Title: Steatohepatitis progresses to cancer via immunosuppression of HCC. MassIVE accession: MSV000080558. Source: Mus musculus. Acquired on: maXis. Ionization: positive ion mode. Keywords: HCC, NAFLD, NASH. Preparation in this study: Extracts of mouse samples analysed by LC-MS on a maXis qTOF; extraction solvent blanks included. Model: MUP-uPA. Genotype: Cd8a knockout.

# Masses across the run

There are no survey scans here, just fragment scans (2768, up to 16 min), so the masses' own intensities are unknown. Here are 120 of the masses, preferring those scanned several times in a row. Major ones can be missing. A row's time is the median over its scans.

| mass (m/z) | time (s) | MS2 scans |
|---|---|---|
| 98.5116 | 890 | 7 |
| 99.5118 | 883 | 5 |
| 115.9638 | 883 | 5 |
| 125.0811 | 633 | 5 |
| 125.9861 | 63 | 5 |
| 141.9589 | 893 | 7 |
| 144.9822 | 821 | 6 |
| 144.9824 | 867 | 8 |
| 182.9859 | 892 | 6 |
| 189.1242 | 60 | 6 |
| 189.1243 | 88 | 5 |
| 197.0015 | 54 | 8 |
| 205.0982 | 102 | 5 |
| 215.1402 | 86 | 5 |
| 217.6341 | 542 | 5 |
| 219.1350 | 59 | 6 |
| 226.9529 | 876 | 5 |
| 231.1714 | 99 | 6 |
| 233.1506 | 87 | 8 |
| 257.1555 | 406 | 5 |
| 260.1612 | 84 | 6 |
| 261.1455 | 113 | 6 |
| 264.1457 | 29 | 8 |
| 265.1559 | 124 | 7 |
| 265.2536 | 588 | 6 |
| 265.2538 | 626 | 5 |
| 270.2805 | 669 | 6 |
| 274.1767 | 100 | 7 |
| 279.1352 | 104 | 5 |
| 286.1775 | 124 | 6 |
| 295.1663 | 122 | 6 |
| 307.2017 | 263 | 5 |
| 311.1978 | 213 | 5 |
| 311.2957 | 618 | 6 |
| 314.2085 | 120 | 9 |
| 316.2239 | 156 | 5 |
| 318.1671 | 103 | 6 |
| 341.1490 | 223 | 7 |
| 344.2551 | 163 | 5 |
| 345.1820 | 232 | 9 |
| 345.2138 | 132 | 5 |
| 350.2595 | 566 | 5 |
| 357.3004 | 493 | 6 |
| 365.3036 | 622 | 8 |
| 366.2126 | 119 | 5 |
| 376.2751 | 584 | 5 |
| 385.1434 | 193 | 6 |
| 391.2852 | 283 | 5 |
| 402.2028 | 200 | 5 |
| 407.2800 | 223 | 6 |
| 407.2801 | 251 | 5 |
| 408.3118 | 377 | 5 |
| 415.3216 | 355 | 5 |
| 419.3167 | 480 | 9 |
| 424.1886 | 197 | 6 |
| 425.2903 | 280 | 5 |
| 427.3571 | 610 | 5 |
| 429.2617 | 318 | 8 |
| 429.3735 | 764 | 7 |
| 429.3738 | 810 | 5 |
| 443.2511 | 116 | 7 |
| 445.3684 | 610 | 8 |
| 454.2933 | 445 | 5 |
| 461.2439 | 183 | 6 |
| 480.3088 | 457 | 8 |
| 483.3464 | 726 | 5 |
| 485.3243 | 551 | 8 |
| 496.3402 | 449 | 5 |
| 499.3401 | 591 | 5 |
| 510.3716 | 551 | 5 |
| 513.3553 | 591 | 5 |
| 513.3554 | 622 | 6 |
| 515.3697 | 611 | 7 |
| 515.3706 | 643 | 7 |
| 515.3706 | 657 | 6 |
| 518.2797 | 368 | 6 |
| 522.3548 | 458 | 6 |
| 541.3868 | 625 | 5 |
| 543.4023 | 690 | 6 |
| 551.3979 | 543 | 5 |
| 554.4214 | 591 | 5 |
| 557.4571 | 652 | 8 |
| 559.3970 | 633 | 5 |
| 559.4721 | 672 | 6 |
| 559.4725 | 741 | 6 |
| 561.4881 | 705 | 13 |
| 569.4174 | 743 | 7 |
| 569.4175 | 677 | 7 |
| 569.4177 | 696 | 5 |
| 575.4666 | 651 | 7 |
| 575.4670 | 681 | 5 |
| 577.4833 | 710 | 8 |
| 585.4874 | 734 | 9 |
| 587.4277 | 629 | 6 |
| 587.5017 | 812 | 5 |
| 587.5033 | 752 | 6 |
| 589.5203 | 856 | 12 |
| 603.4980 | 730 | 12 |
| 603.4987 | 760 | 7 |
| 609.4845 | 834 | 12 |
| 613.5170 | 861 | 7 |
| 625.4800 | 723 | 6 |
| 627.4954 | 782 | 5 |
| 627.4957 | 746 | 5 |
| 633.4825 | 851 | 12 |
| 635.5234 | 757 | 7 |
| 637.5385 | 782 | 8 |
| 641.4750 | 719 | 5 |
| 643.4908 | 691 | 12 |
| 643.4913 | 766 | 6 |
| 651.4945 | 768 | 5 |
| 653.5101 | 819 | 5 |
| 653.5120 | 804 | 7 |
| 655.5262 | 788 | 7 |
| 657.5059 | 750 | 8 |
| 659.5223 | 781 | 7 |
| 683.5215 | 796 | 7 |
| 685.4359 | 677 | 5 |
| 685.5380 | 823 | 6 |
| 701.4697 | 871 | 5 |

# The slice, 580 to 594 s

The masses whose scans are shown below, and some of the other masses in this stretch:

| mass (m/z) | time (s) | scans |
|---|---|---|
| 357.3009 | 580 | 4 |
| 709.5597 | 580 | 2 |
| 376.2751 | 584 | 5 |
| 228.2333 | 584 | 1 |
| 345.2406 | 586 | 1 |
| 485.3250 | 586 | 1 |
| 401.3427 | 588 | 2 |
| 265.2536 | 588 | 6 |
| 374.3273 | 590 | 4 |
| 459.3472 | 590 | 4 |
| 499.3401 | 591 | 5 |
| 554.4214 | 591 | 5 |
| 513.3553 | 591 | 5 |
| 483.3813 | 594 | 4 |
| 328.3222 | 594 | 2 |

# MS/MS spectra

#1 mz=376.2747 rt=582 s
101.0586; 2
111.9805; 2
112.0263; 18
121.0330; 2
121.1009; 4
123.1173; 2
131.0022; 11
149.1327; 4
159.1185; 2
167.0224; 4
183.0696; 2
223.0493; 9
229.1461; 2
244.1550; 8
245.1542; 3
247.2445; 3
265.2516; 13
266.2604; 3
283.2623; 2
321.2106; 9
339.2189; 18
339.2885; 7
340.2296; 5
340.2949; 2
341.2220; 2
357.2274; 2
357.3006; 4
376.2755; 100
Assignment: By mass alone: 159.1185 C12H15+, 149.1327 C11H17+, 123.1173 C9H15+.

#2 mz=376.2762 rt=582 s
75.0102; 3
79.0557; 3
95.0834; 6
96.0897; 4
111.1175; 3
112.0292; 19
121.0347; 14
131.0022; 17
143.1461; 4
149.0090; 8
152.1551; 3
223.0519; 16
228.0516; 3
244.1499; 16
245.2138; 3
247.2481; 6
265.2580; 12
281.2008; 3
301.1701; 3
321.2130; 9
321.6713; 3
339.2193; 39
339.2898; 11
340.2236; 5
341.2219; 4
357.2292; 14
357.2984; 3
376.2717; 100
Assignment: By mass alone: 111.1175 C8H15+, 79.0557 C6H7+.

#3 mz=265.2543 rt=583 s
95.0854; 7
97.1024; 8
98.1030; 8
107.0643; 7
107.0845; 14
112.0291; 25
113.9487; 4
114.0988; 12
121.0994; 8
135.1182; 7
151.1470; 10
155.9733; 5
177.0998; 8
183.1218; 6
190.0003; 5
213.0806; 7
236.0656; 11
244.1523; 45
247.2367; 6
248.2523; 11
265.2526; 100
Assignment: Ion formula C18H33O+; adduct and structure open. A better scan would help confirm this.

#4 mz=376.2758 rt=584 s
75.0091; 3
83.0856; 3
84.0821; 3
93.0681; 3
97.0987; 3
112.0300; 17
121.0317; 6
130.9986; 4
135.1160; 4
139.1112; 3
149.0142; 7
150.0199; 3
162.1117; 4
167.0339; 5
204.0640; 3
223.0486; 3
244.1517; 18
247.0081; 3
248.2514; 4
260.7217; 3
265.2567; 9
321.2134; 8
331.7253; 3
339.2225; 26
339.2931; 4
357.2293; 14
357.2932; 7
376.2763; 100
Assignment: By mass alone: 84.0821 C5H10N+, 83.0856 C6H11+, 75.0091 C2H3O3+.

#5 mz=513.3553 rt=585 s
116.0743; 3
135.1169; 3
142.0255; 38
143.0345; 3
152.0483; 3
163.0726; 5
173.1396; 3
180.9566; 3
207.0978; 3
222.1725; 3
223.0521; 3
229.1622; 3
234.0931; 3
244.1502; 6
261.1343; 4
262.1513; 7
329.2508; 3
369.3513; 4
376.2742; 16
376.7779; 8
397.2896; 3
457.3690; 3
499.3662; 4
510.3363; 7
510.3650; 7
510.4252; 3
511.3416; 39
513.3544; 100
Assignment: Ion formula probably C30H50NaO5+.

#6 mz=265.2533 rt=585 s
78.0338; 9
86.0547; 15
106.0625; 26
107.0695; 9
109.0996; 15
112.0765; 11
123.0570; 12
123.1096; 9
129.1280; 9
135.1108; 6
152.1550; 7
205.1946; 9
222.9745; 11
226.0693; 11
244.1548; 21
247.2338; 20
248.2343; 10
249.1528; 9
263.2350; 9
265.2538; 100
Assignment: Ion formula C18H33O+; adduct and structure open. A better scan would help confirm this. Much of the strong signal is not assigned to this ion.

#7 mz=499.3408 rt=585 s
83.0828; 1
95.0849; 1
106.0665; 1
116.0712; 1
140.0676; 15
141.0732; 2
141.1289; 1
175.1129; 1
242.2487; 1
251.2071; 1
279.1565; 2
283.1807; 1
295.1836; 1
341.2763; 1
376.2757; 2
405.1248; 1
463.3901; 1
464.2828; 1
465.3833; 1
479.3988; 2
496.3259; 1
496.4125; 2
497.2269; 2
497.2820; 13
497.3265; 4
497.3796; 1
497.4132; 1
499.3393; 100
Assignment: By mass alone: 141.1289 C9H17O+, 116.0712 C5H10NO2+, 106.0665 C7H8N+.

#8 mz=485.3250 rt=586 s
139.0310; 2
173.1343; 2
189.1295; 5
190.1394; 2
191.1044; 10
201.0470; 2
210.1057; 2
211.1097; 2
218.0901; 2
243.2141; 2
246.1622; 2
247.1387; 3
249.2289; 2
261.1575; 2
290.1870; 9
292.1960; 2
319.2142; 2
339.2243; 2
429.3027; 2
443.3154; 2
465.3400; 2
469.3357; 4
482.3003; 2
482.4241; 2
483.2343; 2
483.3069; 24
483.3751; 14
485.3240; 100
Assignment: Ion formula probably C30H45O5+. A better scan would help confirm this.

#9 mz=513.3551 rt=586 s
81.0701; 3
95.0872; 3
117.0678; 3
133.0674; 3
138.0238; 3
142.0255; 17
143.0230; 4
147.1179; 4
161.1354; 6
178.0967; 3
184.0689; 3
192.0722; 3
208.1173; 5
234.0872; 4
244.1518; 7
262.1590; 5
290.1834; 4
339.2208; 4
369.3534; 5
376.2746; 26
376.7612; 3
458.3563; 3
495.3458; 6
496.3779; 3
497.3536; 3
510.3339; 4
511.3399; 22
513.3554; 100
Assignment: Ion formula probably C30H50NaO5+.

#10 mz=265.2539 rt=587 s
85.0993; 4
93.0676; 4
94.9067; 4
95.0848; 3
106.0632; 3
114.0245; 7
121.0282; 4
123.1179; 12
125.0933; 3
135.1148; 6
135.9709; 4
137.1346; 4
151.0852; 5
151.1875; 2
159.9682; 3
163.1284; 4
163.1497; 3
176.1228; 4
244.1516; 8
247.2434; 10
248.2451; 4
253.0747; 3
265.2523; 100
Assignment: Ion formula probably C18H33O+. Possibly formed in the source.

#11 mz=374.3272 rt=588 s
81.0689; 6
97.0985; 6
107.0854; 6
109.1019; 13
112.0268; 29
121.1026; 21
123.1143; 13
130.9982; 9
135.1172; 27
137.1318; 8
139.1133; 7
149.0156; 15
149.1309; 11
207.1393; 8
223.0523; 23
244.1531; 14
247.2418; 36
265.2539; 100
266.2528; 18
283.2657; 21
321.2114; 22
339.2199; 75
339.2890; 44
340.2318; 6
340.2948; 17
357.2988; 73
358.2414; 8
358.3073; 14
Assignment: Likely the lipid MG 18:1 (C21H40O4, [M+NH4]+).
Peak assignments: 357.2988 C21H41O4+ | 339.2890 C21H39O3+ | 283.2657 C18H35O2+ | 265.2539 C18H33O+ | 247.2418 C18H31+ | 139.1133 C9H15O+ | 137.1318 C10H17+ | 135.1172 C10H15+ | 121.1026 C9H13+ | 109.1019 C8H13+ | 107.0854 C8H11+ | 81.0689 C6H9+

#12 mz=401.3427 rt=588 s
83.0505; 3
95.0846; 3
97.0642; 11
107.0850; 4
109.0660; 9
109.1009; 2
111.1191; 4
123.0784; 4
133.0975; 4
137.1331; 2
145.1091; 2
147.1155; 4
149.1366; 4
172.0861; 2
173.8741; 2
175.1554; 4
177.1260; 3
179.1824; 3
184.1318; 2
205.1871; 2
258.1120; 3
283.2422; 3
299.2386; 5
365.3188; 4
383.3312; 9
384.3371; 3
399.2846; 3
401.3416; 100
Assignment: Ion formula C27H45O2+; adduct and structure open.

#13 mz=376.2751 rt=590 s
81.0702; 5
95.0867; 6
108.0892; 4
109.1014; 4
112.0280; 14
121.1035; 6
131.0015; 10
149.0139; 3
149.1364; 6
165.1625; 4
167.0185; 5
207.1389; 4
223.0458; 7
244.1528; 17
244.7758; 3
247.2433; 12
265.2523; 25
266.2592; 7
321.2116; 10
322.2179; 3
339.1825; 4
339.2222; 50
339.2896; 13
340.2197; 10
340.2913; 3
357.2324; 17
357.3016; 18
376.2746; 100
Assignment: By mass alone: 109.1014 C8H13+, 95.0867 C7H11+, 81.0702 C6H9+.

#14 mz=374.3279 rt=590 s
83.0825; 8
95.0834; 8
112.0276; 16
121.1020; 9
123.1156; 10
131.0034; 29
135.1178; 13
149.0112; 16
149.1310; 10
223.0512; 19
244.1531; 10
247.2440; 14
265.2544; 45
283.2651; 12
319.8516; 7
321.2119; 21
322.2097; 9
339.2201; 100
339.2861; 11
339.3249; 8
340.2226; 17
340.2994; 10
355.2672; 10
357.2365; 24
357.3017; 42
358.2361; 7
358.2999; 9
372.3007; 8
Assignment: Ion formula C21H44NO4+; adduct and structure open. Much of the strong signal is not assigned to this ion.

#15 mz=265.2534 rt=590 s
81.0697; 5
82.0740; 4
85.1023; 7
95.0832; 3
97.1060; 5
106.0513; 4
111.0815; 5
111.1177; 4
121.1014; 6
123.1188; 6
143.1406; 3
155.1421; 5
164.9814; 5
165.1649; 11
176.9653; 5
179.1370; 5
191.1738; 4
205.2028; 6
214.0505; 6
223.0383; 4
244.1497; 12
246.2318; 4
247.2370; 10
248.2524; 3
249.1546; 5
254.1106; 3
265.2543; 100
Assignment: Ion formula probably C18H33O+. Possibly formed in the source.

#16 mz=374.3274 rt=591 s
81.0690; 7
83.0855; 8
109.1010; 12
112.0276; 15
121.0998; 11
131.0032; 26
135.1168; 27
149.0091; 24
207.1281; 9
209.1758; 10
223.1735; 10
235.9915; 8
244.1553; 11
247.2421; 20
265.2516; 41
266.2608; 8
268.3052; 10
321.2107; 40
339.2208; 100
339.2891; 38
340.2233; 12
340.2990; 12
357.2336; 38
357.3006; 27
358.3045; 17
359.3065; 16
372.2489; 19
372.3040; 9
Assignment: Ion formula C21H44NO4+; adduct and structure open. Much of the strong signal is not assigned to this ion.

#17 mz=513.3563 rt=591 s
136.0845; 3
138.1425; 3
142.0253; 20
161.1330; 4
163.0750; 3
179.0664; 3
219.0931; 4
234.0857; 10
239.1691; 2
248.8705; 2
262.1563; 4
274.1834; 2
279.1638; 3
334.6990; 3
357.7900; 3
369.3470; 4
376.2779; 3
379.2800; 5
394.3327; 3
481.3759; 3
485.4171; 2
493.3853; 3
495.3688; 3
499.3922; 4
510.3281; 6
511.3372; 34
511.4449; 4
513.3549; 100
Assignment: Ion formula probably C30H50NaO5+.

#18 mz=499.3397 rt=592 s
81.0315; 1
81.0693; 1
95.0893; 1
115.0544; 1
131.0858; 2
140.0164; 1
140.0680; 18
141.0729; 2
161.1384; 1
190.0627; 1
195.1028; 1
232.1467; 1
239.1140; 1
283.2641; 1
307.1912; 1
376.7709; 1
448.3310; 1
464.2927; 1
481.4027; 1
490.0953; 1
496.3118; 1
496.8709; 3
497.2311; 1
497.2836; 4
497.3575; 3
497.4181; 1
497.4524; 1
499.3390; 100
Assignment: Ion formula probably C29H48NaO5+. This spectrum alone may not be enough to confirm it.

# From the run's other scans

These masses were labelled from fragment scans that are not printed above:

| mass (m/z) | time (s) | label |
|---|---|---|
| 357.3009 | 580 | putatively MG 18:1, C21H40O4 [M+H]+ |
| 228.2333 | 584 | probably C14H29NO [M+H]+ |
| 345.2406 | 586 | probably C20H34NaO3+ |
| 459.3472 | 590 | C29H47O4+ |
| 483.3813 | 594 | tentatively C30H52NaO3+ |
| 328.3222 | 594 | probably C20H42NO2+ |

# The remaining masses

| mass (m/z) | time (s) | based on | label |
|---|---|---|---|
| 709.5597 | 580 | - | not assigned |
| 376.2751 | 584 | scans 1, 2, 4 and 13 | not assigned |
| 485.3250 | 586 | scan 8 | tentatively C30H45O5+ |
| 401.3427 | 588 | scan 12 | probably C27H45O2+ |
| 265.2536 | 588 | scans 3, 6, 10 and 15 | probably C18H33O+ |
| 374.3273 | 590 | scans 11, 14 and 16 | likely MG 18:1, C21H40O4 [M+NH4]+ |
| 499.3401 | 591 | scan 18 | tentatively C29H48NaO5+ |
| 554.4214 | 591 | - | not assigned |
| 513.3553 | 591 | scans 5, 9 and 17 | tentatively C30H50NaO5+ |